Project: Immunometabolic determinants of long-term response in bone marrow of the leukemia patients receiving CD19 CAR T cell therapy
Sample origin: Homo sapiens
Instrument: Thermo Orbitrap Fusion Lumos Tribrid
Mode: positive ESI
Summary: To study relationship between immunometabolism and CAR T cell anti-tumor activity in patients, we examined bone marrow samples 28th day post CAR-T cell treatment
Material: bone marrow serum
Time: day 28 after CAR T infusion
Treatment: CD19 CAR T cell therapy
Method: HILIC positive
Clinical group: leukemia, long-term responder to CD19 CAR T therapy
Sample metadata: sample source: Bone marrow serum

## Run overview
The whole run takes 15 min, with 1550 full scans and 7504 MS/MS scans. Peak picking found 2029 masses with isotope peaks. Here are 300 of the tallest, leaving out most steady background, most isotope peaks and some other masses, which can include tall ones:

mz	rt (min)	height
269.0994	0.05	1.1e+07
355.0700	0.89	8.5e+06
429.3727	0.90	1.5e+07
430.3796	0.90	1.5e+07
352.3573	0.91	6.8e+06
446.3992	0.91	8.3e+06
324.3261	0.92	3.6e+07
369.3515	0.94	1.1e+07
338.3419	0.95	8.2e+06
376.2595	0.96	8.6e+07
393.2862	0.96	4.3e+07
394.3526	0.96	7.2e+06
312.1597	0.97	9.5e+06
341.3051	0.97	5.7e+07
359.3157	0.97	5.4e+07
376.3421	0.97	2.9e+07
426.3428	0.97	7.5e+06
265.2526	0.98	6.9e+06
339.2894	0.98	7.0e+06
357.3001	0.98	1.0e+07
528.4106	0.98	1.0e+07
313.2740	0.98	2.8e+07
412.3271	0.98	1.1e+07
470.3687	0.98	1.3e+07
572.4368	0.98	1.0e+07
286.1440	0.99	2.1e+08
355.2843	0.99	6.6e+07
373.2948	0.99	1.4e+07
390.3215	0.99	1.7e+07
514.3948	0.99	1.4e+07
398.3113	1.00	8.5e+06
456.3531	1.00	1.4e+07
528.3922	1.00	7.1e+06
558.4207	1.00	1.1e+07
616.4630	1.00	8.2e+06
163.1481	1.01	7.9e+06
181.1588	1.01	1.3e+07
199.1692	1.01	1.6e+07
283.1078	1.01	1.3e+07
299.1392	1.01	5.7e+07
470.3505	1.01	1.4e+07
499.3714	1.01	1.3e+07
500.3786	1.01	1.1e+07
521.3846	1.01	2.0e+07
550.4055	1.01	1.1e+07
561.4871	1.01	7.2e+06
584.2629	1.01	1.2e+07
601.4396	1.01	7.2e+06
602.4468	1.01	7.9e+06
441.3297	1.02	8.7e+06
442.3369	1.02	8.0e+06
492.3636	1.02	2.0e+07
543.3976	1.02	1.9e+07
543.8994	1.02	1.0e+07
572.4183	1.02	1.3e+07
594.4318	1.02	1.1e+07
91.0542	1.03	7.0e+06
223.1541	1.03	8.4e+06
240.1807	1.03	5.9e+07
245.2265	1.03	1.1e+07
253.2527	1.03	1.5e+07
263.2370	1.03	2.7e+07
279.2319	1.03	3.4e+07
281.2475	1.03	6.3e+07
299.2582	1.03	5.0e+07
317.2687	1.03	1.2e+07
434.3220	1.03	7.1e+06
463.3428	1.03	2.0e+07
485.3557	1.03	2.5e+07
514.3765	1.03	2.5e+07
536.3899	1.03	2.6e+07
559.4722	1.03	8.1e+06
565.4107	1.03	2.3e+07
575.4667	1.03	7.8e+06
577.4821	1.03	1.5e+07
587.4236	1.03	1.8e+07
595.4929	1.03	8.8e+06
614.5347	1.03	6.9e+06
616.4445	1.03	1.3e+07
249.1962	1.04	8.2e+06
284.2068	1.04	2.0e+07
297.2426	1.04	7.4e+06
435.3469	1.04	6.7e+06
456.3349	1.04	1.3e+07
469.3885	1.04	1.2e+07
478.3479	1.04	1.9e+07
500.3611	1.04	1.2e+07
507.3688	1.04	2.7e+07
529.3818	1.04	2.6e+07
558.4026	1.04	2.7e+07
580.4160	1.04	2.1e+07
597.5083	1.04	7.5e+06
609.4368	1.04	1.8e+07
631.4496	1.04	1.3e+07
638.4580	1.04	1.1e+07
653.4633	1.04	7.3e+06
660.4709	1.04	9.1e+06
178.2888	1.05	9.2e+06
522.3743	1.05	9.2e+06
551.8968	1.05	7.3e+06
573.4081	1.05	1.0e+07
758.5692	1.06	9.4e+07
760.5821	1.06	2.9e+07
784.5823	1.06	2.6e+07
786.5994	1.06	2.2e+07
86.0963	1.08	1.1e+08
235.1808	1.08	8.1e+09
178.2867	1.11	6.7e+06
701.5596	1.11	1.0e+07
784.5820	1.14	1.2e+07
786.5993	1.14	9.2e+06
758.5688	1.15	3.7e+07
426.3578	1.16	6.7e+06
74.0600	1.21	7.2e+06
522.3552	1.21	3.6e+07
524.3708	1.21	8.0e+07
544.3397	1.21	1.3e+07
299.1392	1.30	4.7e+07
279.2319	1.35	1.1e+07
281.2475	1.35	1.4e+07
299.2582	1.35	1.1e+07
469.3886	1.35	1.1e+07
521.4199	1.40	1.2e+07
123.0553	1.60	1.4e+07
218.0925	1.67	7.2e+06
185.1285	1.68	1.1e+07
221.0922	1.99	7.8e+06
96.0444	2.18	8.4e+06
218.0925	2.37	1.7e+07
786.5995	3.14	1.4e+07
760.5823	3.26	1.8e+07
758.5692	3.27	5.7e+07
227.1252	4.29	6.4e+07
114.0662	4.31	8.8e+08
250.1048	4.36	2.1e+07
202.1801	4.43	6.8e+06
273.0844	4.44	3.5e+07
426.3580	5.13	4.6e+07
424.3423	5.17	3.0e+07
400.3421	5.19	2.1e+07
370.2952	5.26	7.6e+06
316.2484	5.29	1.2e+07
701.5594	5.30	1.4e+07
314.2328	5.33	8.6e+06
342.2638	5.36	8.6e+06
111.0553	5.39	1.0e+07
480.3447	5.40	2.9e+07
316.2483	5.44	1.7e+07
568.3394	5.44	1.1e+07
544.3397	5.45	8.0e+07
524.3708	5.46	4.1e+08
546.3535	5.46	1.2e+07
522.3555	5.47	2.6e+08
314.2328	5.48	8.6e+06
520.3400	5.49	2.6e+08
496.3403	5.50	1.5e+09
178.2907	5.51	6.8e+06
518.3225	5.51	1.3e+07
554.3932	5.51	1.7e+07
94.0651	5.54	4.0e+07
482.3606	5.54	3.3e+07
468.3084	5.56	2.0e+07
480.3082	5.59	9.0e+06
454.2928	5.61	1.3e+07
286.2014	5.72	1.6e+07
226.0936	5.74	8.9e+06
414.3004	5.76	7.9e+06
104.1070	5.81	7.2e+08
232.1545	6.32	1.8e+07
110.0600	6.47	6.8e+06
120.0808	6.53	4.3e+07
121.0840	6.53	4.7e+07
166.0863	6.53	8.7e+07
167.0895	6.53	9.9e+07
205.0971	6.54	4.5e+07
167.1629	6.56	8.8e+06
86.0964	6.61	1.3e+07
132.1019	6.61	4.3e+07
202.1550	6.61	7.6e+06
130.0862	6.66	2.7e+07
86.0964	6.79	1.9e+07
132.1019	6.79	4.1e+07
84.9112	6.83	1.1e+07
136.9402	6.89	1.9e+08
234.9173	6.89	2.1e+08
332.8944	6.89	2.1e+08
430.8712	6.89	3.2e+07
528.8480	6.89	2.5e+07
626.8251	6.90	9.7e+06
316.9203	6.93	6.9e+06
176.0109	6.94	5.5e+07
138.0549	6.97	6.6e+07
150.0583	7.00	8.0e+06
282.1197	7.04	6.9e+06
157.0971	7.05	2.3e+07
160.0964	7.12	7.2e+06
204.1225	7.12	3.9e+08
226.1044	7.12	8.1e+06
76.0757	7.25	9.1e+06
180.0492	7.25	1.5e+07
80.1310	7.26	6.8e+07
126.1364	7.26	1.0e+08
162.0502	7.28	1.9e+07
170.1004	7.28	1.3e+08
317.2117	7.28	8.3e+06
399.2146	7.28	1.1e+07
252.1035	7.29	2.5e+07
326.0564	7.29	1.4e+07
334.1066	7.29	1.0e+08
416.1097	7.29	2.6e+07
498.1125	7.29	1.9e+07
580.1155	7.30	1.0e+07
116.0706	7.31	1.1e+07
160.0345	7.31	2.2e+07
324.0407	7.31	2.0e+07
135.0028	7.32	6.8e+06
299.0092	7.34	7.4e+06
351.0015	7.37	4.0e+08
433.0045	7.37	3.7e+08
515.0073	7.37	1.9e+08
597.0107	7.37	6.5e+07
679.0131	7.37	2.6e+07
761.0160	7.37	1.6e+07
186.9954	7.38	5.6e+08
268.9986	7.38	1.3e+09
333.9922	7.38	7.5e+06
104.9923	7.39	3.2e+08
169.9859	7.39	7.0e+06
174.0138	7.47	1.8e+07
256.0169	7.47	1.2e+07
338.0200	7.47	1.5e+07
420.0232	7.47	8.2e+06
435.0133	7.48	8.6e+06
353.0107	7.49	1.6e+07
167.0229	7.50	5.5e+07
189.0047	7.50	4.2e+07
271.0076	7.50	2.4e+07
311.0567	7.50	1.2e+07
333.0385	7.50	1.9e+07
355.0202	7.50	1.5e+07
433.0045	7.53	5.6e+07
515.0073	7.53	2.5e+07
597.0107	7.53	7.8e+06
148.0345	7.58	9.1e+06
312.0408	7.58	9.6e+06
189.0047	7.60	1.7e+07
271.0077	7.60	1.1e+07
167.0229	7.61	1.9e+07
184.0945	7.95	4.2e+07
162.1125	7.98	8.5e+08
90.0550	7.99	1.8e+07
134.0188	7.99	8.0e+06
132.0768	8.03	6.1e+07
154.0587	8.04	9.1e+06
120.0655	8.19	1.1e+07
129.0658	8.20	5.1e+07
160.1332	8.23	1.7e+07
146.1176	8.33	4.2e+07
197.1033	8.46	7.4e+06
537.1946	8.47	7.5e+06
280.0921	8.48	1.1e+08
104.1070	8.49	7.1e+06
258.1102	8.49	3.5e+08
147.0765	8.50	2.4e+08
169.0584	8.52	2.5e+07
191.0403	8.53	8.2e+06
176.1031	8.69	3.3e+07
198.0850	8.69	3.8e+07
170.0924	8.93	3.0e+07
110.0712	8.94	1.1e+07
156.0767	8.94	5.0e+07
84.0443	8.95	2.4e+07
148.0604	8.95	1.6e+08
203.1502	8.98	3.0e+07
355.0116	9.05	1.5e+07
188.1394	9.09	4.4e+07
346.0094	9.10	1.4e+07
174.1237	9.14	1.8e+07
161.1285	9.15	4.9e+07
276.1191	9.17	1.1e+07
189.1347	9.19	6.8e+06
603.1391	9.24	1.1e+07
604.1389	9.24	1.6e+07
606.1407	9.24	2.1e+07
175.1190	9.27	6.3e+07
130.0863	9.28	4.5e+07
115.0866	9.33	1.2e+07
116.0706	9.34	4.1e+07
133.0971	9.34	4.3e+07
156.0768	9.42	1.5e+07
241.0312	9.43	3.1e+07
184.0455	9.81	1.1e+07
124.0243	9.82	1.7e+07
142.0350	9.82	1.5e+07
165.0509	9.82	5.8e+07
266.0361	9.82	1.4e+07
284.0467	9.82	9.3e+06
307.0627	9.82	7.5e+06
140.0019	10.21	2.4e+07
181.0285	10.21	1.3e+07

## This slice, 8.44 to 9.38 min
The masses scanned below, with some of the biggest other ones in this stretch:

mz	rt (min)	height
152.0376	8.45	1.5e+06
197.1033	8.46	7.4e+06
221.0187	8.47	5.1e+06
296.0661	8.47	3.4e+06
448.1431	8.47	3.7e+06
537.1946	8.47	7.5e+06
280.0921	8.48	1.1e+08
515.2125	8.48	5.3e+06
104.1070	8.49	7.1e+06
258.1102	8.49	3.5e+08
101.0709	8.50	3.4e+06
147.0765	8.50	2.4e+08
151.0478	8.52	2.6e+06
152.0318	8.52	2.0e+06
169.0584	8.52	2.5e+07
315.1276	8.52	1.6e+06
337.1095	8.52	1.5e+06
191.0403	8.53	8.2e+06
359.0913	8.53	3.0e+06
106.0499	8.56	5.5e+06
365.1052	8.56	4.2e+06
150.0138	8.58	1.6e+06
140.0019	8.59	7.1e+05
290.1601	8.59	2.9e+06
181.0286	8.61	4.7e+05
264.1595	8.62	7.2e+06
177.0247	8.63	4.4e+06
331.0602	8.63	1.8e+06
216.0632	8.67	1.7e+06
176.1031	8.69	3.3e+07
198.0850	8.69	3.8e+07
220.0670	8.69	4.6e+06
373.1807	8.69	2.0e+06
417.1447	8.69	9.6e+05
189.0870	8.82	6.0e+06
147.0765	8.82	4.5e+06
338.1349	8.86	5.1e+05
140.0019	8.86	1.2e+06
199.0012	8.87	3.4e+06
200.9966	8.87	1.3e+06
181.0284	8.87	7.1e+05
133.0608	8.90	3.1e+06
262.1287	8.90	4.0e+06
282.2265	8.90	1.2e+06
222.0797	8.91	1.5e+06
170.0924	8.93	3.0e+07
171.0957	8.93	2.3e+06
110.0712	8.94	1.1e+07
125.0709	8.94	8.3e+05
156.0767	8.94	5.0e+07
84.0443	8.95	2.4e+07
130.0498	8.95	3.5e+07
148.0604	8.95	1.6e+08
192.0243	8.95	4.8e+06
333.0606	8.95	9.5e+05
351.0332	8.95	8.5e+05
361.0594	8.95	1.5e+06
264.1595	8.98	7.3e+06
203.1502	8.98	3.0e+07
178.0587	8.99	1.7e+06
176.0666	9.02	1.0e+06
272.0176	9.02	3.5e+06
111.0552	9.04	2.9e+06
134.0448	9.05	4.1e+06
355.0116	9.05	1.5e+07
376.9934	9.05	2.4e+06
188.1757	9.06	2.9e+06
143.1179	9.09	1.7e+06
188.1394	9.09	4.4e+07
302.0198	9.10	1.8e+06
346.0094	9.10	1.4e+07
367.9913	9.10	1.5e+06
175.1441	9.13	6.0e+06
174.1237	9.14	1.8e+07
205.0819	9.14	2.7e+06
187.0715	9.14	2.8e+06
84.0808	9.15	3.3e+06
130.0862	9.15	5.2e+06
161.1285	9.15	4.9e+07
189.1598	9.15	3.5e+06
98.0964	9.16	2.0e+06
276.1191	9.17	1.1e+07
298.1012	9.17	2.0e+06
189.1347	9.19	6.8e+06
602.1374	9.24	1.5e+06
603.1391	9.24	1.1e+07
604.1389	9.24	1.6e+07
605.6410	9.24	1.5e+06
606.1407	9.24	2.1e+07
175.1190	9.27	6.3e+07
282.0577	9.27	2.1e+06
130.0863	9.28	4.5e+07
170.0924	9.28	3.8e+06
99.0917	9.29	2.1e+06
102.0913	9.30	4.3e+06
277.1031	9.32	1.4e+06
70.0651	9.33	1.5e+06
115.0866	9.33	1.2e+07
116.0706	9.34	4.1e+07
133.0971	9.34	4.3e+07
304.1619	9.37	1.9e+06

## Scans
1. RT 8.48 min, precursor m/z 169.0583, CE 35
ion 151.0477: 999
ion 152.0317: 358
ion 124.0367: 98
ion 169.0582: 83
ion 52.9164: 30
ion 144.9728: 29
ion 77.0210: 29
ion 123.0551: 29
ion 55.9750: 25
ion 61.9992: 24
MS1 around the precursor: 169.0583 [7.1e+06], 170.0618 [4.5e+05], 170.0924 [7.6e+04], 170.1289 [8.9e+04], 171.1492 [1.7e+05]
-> [M+Na]+ of C5H10N2O3, probably Glutamine, NC(=O)CCC(N)C(=O)O. Estimated probability 0.81.
Peak formulas, by exact mass:
124.0367 C4H7NNaO2+ loss of CH3NO
151.0477 C5H8N2NaO2+ loss of H2O
152.0317 C5H7NNaO3+ loss of NH3
169.0582 precursor
Possible structures for C5H10N2O3 [M+Na]+ (probability):
Glutamine, NC(=O)CCC(N)C(=O)O 0.81
none of these 0.19

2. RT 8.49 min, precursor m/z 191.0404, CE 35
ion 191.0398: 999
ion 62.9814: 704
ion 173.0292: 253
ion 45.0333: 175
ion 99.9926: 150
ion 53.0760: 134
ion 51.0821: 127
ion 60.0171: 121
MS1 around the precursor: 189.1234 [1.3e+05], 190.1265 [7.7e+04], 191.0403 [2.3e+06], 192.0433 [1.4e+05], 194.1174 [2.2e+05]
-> Appears at about the same time as scan 1, and together they fit one molecule, C5H10N2O3, as [M+Na]+ there and [M+2Na-H]+ here. Going by this scan only: Neutral losses: H2O to 173.0292. No confident formula. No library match.

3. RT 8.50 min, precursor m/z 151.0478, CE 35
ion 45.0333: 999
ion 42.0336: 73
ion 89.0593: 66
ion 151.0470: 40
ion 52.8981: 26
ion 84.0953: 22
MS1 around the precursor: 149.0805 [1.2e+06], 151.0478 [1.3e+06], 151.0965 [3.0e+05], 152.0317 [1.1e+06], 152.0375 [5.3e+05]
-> Comes out with scan 1, which has this ion among its fragments, so it may be a piece formed before the scan. From this scan alone: Ion formula probably C5H8N2NaO2+. This ion alone may not settle the call. Estimated probability 0.76.
Peak formulas, by exact mass:
42.0336 C2H4N+
45.0333 C2H5O+
151.0470 precursor

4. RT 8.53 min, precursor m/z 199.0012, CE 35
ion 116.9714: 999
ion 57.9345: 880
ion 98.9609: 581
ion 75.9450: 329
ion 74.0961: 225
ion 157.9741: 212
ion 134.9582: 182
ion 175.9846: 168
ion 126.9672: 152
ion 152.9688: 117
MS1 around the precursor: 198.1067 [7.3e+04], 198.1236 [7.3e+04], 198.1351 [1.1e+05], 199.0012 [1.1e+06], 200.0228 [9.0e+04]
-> Likely inorganic or metal-containing ion. Estimated probability 0.80.

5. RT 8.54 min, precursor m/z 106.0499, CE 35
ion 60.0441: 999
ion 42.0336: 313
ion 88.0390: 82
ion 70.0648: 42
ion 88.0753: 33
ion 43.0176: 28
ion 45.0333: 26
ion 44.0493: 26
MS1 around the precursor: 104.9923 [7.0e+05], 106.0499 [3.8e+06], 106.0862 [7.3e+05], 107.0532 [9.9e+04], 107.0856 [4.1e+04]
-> [M+H]+ of C3H7NO3, probably SERINE, NC(CO)C(=O)O. Estimated probability 0.87. Likely class: Carboxylic acids and derivatives.
Peak formulas, by exact mass:
42.0336 C2H4N+ loss of CH2O2 + H2O
60.0441 C2H6NO+ loss of CH2O2
88.0390 C3H6NO2+ loss of H2O
Possible structures for C3H7NO3 [M+H]+ (probability):
SERINE, NC(CO)C(=O)O 0.87
none of these 0.13

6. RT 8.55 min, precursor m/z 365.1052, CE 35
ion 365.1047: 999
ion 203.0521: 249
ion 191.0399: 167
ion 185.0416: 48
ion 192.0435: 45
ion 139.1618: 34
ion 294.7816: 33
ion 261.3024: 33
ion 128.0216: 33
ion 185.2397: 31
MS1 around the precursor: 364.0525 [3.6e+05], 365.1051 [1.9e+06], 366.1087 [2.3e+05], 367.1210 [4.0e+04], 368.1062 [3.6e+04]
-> Ion formula C12H22NaO11+; adduct and structure open.

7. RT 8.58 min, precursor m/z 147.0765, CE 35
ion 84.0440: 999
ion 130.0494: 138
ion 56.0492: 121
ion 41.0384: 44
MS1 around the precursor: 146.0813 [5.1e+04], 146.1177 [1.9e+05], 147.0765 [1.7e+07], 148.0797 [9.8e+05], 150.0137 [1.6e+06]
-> Appears at about the same time as scan 1, and the two masses fit one molecule, C5H10N2O3, as [M+Na]+ there and [M+H]+ here. Level 2: Glutamine | C5H10N2O3 | [M+H]+ | N=C(O)CCC(N)C(=O)O A positional isomer or stereoisomer could give the same spectrum. Compound class: Carboxylic acids and derivatives.
Peak formulas, by exact mass:
56.0492 C3H6N+ loss of C2H5NO3
84.0440 C4H6NO+ loss of CH5NO2
130.0494 C5H8NO3+ loss of NH3

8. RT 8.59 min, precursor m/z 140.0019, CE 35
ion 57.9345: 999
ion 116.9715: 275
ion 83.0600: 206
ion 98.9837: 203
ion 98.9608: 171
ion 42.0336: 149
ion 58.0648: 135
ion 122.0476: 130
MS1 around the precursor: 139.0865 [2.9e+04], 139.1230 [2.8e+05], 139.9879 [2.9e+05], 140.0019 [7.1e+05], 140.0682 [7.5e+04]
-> Likely inorganic or metal-containing ion. Estimated probability 0.80.

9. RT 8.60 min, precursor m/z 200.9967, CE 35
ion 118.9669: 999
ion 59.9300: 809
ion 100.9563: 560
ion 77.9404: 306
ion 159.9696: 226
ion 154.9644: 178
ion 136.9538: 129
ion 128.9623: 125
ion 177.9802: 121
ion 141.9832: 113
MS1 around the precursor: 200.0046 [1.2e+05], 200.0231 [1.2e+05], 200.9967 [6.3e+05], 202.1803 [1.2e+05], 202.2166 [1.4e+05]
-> Likely inorganic or metal-containing ion. Estimated probability 0.80.

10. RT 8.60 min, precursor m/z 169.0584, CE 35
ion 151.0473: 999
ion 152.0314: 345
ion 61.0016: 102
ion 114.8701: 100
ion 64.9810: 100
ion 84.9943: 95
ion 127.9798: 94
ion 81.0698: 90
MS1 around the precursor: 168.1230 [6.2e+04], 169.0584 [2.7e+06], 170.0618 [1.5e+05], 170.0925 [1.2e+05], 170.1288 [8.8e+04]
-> [M+Na]+ of C5H10N2O3, probably Glutamine, NC(=O)CCC(N)C(=O)O. This scan alone may not settle the call. Estimated probability 0.82.
Peak formulas, by exact mass:
151.0473 C5H8N2NaO2+ loss of H2O
152.0314 C5H7NNaO3+ loss of NH3
Possible structures for C5H10N2O3 [M+Na]+ (probability):
Glutamine, NC(=O)CCC(N)C(=O)O 0.82
none of these 0.18

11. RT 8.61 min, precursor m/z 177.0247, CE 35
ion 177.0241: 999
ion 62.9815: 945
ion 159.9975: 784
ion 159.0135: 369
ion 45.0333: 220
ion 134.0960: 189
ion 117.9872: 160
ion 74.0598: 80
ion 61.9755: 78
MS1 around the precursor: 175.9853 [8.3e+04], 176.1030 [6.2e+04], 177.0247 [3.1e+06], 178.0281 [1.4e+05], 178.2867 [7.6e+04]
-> Neutral losses: NH3 to 159.9975, H2O to 159.0135. No confident formula. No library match.

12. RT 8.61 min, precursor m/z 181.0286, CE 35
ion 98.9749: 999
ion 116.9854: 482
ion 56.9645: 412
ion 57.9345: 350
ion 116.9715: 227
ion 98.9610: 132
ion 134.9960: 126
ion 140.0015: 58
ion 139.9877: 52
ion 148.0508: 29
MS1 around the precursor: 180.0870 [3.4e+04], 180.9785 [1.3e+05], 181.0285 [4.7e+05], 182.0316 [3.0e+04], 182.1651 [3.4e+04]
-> Likely inorganic or metal-containing ion. Estimated probability 0.80.

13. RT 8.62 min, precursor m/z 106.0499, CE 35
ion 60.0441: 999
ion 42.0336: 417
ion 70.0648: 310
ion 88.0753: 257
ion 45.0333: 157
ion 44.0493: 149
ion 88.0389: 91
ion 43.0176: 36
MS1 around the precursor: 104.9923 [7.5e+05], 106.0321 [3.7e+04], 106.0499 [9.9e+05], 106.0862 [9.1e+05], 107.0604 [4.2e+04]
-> [M+H]+ of C3H7NO3, probably SERINE, NC(CO)C(=O)O. Estimated probability 0.88. Likely class: Carboxylic acids and derivatives.
Peak formulas, by exact mass:
42.0336 C2H4N+ loss of CH2O2 + H2O
44.0493 C2H6N+ loss of CH2O3
45.0333 C2H5O+ loss of CH3NO2
60.0441 C2H6NO+ loss of CH2O2
88.0389 C3H6NO2+ loss of H2O
Possible structures for C3H7NO3 [M+H]+ (probability):
SERINE, NC(CO)C(=O)O 0.88
none of these 0.12

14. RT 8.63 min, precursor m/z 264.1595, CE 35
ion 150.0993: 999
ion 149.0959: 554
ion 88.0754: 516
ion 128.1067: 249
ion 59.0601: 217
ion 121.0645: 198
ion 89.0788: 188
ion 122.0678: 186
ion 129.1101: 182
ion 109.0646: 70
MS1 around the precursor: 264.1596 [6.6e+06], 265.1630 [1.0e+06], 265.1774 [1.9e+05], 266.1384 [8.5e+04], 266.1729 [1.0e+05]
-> C15H22NO3+; most likely C15H21NO3 as [M+H]+. No structure assigned. Much of the strong signal is not assigned to this ion.

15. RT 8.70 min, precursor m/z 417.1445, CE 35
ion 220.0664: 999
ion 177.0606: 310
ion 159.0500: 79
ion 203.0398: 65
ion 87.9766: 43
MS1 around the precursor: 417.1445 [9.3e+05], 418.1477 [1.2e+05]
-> Ranked ion formulas (unconfirmed): C19H26N2NaO5S+, score 0.08. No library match.

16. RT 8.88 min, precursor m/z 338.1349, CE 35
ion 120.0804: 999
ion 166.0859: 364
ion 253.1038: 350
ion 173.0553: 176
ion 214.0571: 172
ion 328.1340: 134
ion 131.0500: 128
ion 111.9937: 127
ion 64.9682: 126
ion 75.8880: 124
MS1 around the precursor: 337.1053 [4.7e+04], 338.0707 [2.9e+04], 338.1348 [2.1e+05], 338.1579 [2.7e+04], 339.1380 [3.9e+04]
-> Ion formula probably C15H20N3O6+. Estimated probability 0.76.
Peak formulas, by exact mass:
120.0804 C8H10N+
166.0859 C9H12NO2+
173.0553 C6H9N2O4+
214.0571 C8H10N2O5+•
Possible structures for C15H19N3O6 [M+H]+ (probability):
Asp-Gly-Phe, NC(CC(=O)O)C(=O)NCC(=O)NC(Cc1ccccc1)C(=O)O 0.10
Gly-Asp-Phe, NCC(=O)NC(CC(=O)O)C(=O)NC(Cc1ccccc1)C(=O)O 0.06
O=C(CO)NCC(=O)NCC(=O)NC(Cc1ccccc1)C(=O)O 0.04
none of these 0.80

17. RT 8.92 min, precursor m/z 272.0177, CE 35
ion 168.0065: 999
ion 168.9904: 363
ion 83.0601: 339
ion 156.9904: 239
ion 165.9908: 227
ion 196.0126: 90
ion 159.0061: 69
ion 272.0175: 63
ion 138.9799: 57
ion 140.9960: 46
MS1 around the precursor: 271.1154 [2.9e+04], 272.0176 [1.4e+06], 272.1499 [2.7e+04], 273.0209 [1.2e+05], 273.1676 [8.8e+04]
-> No confident formula. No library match.

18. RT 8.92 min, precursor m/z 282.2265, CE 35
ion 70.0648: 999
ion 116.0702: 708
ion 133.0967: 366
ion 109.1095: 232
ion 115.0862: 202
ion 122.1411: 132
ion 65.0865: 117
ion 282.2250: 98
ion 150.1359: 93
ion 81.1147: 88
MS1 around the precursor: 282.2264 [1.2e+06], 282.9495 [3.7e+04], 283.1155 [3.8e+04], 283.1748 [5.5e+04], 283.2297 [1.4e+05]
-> Small ions: 115.0862 C5H11N2O+, 70.0648 C4H8N+. Possible markers: 70.0648 (proline immonium). No confident formula. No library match.

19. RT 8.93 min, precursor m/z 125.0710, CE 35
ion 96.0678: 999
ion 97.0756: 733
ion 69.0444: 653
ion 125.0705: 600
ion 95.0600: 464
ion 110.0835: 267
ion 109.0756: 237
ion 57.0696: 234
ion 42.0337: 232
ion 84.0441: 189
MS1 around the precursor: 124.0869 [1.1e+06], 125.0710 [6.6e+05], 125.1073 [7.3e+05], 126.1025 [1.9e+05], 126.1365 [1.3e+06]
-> C6H9N2O+; most likely C6H8N2O as [M+H]+. No structure assigned. Estimated probability 0.89. Likely class: Azoles. The spectrum may be mixed.
Peak formulas, by exact mass:
42.0337 C2H4N+ loss of C4H5NO
57.0696 C4H9+ loss of C2N2O
69.0444 C3H5N2+ loss of C3H4O
84.0441 C4H6NO+ loss of C2H3N
95.0600 C5H7N2+ loss of CH2O
97.0756 C5H9N2+ loss of CO
125.0705 precursor
Possible structures for C6H8N2O [M+H]+ (probability):
2-(3-methylimidazol-4-yl)acetaldehyde, Cn1cncc1CC=O 0.09
Cn1cnc(CC=O)c1 0.09
4-methylpyrazine-1-carbaldehyde, CN1C=CN(C=O)C=C1 0.03
none of these 0.79

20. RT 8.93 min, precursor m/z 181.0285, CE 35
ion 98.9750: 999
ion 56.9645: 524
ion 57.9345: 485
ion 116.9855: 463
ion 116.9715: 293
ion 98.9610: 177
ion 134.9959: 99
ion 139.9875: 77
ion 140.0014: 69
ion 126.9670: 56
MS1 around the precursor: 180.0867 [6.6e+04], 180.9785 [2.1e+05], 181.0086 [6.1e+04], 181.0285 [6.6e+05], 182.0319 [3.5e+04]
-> Likely inorganic or metal-containing ion. Estimated probability 0.80.

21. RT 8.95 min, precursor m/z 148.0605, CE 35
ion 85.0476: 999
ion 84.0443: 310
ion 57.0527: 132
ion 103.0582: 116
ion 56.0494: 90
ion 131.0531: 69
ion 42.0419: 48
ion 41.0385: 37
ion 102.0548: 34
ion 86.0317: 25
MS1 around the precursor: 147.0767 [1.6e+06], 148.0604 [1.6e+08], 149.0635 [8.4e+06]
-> Ion formula C5H10NO4+; adduct and structure open. Much of the strong signal is not assigned to this ion.

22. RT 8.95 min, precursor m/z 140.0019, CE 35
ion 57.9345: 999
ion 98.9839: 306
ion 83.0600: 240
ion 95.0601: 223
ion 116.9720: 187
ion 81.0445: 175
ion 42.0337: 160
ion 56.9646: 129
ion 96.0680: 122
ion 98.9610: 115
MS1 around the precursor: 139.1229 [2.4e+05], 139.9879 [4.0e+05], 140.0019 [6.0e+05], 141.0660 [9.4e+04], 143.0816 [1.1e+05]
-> Likely inorganic or metal-containing ion. Estimated probability 0.80.

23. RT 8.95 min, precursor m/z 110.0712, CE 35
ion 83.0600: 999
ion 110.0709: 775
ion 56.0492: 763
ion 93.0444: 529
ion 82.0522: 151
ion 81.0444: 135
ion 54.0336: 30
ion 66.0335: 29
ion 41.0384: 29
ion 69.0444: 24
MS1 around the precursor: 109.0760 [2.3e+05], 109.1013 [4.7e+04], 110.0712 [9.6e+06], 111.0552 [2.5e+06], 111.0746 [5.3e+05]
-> Ion formula C5H8N3+; adduct and structure open. Possibly formed in the source. Estimated probability 1.00.
Peak formulas, by exact mass:
56.0492 C3H6N+ loss of C2H2N2
81.0444 C4H5N2+ loss of CH3N
83.0600 C4H7N2+ loss of HCN
93.0444 C5H5N2+ loss of NH3
110.0709 precursor

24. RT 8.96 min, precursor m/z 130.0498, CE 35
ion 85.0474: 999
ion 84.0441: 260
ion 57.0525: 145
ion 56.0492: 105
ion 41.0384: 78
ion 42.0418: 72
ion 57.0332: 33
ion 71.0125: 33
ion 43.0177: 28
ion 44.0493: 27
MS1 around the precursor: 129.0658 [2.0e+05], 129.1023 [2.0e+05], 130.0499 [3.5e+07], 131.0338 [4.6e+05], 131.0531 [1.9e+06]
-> Comes out with scan 21, and the two masses fit one molecule, C5H9NO4, as [M+H]+ there and [M+H-H2O]+ here. That would make the ion C5H8NO3+.

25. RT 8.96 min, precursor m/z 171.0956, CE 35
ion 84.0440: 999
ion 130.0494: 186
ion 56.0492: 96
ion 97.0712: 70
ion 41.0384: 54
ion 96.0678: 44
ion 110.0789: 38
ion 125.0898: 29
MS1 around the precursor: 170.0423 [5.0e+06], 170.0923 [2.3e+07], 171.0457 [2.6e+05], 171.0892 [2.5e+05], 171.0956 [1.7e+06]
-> Ion formula C7H12N3O2+; adduct and structure open. What was isolated is the M+1 isotope of that ion. Estimated probability 0.95.

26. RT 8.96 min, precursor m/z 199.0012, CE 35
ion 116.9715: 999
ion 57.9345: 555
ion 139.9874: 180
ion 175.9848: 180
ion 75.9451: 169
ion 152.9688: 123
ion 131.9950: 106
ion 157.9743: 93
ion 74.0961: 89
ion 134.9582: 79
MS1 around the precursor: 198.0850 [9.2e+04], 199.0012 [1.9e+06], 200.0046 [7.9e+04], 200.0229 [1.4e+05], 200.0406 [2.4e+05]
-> Likely inorganic or metal-containing ion. Estimated probability 0.80.

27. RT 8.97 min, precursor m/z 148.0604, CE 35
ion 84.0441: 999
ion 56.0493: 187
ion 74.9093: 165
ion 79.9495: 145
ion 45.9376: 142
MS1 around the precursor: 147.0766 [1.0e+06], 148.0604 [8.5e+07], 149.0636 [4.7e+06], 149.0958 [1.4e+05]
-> C5H10NO4+; most likely C5H9NO4 as [M+H]+. No structure assigned. Estimated probability 0.81. Likely class: Carboxylic acids and derivatives.
Peak formulas, by exact mass:
56.0493 C3H6N+ loss of C2H4O4
84.0441 C4H6NO+ loss of CH2O2 + H2O
Possible structures for C5H9NO4 [M+H]+ (probability):
glutamic acid, NC(CCC(=O)O)C(=O)O 0.44
4-Hydroxyglutamate semialdehyde, NC(CC(O)C=O)C(=O)O 0.07
none of these 0.49

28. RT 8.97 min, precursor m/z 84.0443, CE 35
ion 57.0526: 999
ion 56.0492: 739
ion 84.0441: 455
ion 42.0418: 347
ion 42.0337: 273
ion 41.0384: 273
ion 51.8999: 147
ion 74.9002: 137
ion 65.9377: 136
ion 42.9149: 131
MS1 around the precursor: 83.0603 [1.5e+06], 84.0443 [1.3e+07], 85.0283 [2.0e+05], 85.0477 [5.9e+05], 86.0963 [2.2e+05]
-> Elutes with scan 27, whose fragments include this mass, so it may be a piece formed before the scan. Going by this scan only: Ion formula probably C4H6NO+. Possibly formed in the source. Much of the strong signal is not assigned to this ion.

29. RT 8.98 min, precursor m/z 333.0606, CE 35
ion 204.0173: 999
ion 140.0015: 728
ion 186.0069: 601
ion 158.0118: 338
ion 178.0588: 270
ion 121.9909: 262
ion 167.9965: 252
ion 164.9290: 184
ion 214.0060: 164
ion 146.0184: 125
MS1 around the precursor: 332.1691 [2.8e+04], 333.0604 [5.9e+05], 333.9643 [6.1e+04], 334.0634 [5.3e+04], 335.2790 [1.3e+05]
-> Likely metal adduct ion. This scan alone may not settle the call. Estimated probability 0.70.

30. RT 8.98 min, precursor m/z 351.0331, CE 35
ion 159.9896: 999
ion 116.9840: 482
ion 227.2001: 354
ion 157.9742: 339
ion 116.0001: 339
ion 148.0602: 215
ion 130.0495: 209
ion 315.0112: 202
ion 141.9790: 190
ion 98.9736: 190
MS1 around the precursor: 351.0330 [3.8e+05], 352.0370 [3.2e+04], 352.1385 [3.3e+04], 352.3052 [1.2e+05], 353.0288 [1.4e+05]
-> Neutral losses: 2 H2O to 315.0112. Small ions: 148.0602 C5H10NO4+, 130.0495 C5H8NO3+. No confident formula. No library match.

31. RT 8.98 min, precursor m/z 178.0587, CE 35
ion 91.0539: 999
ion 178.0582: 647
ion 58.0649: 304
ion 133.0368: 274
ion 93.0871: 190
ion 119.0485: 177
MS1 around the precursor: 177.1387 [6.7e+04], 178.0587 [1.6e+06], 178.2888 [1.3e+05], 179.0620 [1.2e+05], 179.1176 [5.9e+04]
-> Ion formula probably C6H9N3NaO2+.

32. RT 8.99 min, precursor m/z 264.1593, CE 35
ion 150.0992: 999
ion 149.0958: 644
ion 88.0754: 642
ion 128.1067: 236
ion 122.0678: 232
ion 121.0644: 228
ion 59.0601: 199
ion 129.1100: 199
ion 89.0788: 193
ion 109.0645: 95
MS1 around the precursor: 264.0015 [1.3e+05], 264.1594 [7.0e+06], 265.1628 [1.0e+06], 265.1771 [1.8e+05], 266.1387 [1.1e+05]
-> C15H22NO3+; most likely C15H21NO3 as [M+H]+. No structure assigned. Much of the strong signal is not assigned to this ion.

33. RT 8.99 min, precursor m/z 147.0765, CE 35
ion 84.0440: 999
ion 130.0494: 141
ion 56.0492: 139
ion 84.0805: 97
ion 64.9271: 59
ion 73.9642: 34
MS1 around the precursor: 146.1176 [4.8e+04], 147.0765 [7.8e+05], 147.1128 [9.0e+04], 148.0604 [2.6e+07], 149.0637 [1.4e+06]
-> Tentatively Glutamine, NC(=O)CCC(N)C(=O)O (C5H10N2O3, [M+H]+). Estimated probability 0.66.
Peak formulas, by exact mass:
56.0492 C3H6N+ loss of C2H5NO3
84.0440 C4H6NO+ loss of CH5NO2
130.0494 C5H8NO3+ loss of NH3
Possible structures for C5H10N2O3 [M+H]+ (probability):
Glutamine, NC(=O)CCC(N)C(=O)O 0.66
none of these 0.34

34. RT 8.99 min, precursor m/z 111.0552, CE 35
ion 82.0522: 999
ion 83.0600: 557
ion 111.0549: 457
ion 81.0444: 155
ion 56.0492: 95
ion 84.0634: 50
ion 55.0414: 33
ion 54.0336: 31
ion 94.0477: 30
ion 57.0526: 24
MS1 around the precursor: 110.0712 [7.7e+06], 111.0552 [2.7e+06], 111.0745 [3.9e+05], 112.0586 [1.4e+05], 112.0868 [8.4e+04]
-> C5H7N2O+; most likely C5H6N2O as [M+H]+. No structure assigned. Estimated probability 1.00. Likely class: Azoles.
Peak formulas, by exact mass:
56.0492 C3H6N+ loss of C2HNO
81.0444 C4H5N2+ loss of CH2O
83.0600 C4H7N2+ loss of CO
111.0549 precursor
Possible structures for C5H6N2O [M+H]+ (probability):
Imidazole-4-acetaldehyde, O=CCc1c[nH]cn1 0.49
none of these 0.51

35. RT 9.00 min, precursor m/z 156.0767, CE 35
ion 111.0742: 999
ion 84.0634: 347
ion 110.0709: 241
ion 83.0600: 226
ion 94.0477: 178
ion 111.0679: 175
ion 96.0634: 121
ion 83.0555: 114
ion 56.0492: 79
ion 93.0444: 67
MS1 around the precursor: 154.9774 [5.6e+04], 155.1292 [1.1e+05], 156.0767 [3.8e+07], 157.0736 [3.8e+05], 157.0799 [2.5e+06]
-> Ion formula C6H10N3O2+; adduct and structure open. Much of the strong signal is not assigned to this ion.

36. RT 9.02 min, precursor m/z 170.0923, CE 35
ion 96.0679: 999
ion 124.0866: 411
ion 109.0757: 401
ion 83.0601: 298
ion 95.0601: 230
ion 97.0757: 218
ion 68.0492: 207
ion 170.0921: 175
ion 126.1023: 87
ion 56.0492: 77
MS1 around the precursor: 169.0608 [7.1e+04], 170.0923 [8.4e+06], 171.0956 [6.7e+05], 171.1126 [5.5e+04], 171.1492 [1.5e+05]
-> Tentatively 3-methylhistidine, Cn1cncc1CC(N)C(=O)O (C7H11N3O2, [M+H]+). Estimated probability 0.57. Likely class: Carboxylic acids and derivatives.
Peak formulas, by exact mass:
56.0492 C3H6N+
68.0492 C4H6N+
83.0601 C4H7N2+ loss of C3H5NO2
95.0601 C5H7N2+ loss of C2H5NO2
97.0757 C5H9N2+ loss of C2H3NO2
109.0757 C6H9N2+ loss of CH3NO2
124.0866 C6H10N3+ loss of CH2O2
126.1023 C6H12N3+ loss of CO2
170.0921 precursor
Possible structures for C7H11N3O2 [M+H]+ (probability):
3-methylhistidine, Cn1cncc1CC(N)C(=O)O 0.57
1-Methyl-L-histidine, Cn1cnc(CC(N)C(=O)O)c1 0.19
none of these 0.24

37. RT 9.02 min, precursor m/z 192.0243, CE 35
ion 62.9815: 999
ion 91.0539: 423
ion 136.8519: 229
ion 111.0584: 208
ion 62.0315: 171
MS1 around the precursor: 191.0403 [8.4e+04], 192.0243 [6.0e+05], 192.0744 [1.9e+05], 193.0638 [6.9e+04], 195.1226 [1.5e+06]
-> Elutes with scan 27, and together they fit one molecule, C5H9NO4, as [M+H]+ there and [M+2Na-H]+ here. Going by this scan only: Neutral losses: C5H7NO3 to 62.9815. No confident formula. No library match.

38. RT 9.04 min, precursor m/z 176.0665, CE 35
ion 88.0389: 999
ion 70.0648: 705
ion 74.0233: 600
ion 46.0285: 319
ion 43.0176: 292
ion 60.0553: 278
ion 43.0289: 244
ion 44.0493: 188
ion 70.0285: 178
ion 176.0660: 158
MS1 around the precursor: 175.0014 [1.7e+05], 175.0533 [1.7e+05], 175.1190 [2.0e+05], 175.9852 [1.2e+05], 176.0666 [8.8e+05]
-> C5H9N3O4, [M+H]+: Guanidinosuccinate or an isomer (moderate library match). N=C(N)NC(CC(=O)O)C(=O)O.
Peak formulas, by exact mass:
43.0176 C2H3O+
44.0493 C2H6N+
46.0285 CH4NO+
70.0285 C3H4NO+
70.0648 C4H8N+
74.0233 C2H4NO2+
88.0389 C3H6NO2+ loss of C2H4N2O2
176.0660 precursor

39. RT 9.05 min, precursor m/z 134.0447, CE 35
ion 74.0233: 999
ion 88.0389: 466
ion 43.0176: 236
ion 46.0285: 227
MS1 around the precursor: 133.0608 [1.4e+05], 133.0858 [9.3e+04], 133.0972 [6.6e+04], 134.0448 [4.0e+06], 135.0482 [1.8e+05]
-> Aspartic acid, C4H7NO4, [M+H]+, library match (level 2). SMILES NC(CC(=O)O)C(=O)O. (Carboxylic acids and derivatives).
Peak formulas, by exact mass:
43.0176 C2H3O+ loss of C2H5NO3
46.0285 CH4NO+ loss of C3H4O3
74.0233 C2H4NO2+ loss of C2H4O2
88.0389 C3H6NO2+ loss of CH2O2

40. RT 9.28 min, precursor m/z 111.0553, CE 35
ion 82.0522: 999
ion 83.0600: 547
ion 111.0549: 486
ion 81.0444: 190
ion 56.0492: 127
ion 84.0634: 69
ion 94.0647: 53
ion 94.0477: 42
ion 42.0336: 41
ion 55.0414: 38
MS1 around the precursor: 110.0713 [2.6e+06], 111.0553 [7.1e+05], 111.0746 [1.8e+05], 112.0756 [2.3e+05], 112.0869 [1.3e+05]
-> C5H7N2O+; most likely C5H6N2O as [M+H]+. No structure assigned. Estimated probability 0.99. Likely class: Azoles.
Peak formulas, by exact mass:
42.0336 C2H4N+ loss of C3H3NO
56.0492 C3H6N+ loss of C2HNO
81.0444 C4H5N2+ loss of CH2O
83.0600 C4H7N2+ loss of CO
111.0549 precursor
Possible structures for C5H6N2O [M+H]+ (probability):
Imidazole-4-acetaldehyde, O=CCc1c[nH]cn1 0.49
none of these 0.51

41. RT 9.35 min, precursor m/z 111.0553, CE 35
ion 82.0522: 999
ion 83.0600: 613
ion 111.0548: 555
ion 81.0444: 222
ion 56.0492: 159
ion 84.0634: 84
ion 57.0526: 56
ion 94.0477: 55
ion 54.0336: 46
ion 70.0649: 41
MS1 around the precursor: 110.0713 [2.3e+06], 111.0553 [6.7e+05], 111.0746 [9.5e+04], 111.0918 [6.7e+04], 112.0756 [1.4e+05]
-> C5H7N2O+; most likely C5H6N2O as [M+H]+. No structure assigned. Estimated probability 0.99. Likely class: Azoles.
Peak formulas, by exact mass:
54.0336 C3H4N+ loss of C2H3NO
56.0492 C3H6N+ loss of C2HNO
81.0444 C4H5N2+ loss of CH2O
83.0600 C4H7N2+ loss of CO
111.0548 precursor
Possible structures for C5H6N2O [M+H]+ (probability):
Imidazole-4-acetaldehyde, O=CCc1c[nH]cn1 0.49
none of these 0.51

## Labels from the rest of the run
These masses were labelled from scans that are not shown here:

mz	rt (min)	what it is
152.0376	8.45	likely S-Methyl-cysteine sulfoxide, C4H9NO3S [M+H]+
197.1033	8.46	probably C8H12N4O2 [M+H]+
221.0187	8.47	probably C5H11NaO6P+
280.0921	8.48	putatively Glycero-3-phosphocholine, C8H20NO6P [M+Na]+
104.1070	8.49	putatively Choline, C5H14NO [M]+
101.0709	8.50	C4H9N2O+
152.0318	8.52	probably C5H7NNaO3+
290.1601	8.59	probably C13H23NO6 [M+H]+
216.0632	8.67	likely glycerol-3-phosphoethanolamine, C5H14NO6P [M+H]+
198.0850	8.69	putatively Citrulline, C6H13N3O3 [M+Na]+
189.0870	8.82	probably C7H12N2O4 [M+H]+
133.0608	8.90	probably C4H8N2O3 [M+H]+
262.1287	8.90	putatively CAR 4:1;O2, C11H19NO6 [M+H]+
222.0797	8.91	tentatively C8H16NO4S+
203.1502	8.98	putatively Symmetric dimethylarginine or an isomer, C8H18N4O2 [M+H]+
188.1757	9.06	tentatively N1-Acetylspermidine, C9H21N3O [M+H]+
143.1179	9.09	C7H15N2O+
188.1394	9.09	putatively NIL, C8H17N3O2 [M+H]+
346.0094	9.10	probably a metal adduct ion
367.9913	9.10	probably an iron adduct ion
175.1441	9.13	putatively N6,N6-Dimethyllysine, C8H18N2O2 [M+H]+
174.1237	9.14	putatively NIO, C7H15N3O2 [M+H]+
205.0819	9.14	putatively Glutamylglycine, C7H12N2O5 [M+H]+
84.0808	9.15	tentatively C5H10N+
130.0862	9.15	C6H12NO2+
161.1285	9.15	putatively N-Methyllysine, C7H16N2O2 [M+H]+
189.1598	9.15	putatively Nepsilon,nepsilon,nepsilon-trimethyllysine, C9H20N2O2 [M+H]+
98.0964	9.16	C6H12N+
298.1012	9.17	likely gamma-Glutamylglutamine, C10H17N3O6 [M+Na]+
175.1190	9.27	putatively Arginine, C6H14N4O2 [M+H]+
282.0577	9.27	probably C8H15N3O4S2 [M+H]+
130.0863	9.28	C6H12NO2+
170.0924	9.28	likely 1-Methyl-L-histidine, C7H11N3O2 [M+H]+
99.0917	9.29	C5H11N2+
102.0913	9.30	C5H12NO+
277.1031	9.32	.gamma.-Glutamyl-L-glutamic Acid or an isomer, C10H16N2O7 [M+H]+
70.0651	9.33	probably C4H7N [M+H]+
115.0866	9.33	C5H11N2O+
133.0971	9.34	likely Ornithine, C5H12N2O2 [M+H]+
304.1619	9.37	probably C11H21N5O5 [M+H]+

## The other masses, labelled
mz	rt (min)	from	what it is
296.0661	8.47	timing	probably [M+K]+ of the molecule that gives 280.0921 (putatively Glycero-3-phosphocholine)
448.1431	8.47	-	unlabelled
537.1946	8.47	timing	probably [2M+Na]+ of the molecule that gives 280.0921 (putatively Glycero-3-phosphocholine)
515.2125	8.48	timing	probably [2M+H]+ of the molecule that gives 280.0921 (putatively Glycero-3-phosphocholine)
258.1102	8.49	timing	probably [M+H]+ of the molecule that gives 280.0921 (putatively Glycero-3-phosphocholine)
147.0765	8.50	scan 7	putatively Glutamine, C5H10N2O3 [M+H]+
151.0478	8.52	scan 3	tentatively C5H8N2NaO2+
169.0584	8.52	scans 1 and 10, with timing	probably [M+Na]+ of the molecule that gives 147.0765 (putatively Glutamine)
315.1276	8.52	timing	probably [2M+Na]+ of the molecule that gives 147.0765 (putatively Glutamine)
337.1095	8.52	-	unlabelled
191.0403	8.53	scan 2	unlabelled
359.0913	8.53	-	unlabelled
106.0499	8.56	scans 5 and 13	likely SERINE, C3H7NO3 [M+H]+
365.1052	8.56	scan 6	probably C12H22NaO11+
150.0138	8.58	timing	probably [M+2Na-H]+ of the molecule that gives 106.0499 (likely SERINE)
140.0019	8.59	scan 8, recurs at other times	probably an inorganic or metal-containing ion (perhaps background, or a peak's tail)
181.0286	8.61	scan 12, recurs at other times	probably an inorganic or metal-containing ion (perhaps background, or a peak's tail)
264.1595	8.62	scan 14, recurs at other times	probably C15H21NO3 [M+H]+ (the spectrum may be mixed) (perhaps background, or a peak's tail)
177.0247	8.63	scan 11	unlabelled
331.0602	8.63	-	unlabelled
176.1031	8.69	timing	probably [M+H]+ of the molecule that gives 198.0850 (putatively Citrulline)
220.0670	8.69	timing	probably [M+2Na-H]+ of the molecule that gives 198.0850 (putatively Citrulline)
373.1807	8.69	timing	probably [2M+Na]+ of the molecule that gives 198.0850 (putatively Citrulline)
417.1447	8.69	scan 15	unlabelled
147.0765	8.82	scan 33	tentatively Glutamine, C5H10N2O3 [M+H]+
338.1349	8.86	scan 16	tentatively C15H20N3O6+
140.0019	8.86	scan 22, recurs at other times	probably an inorganic or metal-containing ion (perhaps background, or a peak's tail)
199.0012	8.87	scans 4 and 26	probably an inorganic or metal-containing ion
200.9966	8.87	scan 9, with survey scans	probably an isotope peak of 199.0012
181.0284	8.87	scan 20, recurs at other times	probably an inorganic or metal-containing ion (perhaps background, or a peak's tail)
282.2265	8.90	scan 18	unlabelled
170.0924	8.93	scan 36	tentatively 3-methylhistidine, C7H11N3O2 [M+H]+
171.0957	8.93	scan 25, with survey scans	probably an isotope peak of 170.0924
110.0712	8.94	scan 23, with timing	C5H8N3+, probably an in-source fragment of the molecule that gives 156.0767 (C6H10N3O2+)
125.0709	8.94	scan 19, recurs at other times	probably C6H8N2O [M+H]+ (the spectrum may be mixed) (perhaps background, or a peak's tail)
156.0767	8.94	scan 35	probably C6H10N3O2+ (the spectrum may be mixed)
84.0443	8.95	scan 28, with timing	C4H6NO+, probably an in-source fragment of the molecule that gives 148.0604 (C5H9NO4)
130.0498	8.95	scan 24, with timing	probably [M+H-H2O]+ of the molecule that gives 148.0604 (C5H9NO4)
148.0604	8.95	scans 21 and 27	probably C5H9NO4 [M+H]+
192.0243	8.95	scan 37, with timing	probably [M+2Na-H]+ of the molecule that gives 148.0604 (C5H9NO4)
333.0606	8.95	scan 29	probably a metal adduct ion
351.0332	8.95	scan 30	unlabelled
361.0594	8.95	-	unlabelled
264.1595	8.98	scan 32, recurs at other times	probably C15H21NO3 [M+H]+ (the spectrum may be mixed) (perhaps background, or a peak's tail)
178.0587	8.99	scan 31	tentatively C6H9N3NaO2+
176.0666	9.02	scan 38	tentatively Guanidinosuccinate or an isomer, C5H9N3O4 [M+H]+
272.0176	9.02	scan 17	unlabelled
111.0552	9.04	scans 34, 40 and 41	probably C5H6N2O [M+H]+
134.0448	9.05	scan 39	putatively Aspartic acid, C4H7NO4 [M+H]+
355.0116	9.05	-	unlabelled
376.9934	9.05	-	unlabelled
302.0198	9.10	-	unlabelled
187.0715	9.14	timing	probably [M+H-H2O]+ of the molecule that gives 205.0819 (putatively Glutamylglycine)
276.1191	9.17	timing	probably [M+H]+ of the molecule that gives 298.1012 (likely gamma-Glutamylglutamine)
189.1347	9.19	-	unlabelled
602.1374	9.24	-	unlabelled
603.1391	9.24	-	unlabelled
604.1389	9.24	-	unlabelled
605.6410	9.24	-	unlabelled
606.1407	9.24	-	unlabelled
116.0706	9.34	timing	probably [M+H-NH3]+ of the molecule that gives 133.0971 (likely Ornithine)

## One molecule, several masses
- At 8.48 min, 5 masses probably come from one molecule, putatively Glycero-3-phosphocholine (C8H20NO6P): 280.0921 [M+Na]+, 258.1102 [M+H]+, 296.0661 [M+K]+, 515.2125 [2M+H]+ and 537.1946 [2M+Na]+.
- At 8.50 min, 3 masses probably come from one molecule, putatively Glutamine (C5H10N2O3): 147.0765 [M+H]+, 169.0584 [M+Na]+ and 315.1276 [2M+Na]+.
- At 8.56 min, 2 masses probably come from one molecule, likely SERINE (C3H7NO3): 106.0499 [M+H]+ and 150.0138 [M+2Na-H]+.
- At 8.69 min, 4 masses probably come from one molecule, putatively Citrulline (C6H13N3O3): 198.0850 [M+Na]+, 176.1031 [M+H]+, 220.0670 [M+2Na-H]+ and 373.1807 [2M+Na]+.
- At 8.95 min, 4 masses probably come from one molecule, C5H9NO4: 148.0604 [M+H]+, 130.0498 [M+H-H2O]+, 192.0243 [M+2Na-H]+ and 84.0443 fragment.
- At 9.14 min, 2 masses probably come from one molecule, putatively Glutamylglycine (C7H12N2O5): 205.0819 [M+H]+ and 187.0715 [M+H-H2O]+.
- At 9.17 min, 2 masses probably come from one molecule, likely gamma-Glutamylglutamine (C10H17N3O6): 298.1012 [M+Na]+ and 276.1191 [M+H]+.
- At 9.34 min, 2 masses probably come from one molecule, likely Ornithine (C5H12N2O2): 133.0971 [M+H]+ and 116.0706 [M+H-NH3]+.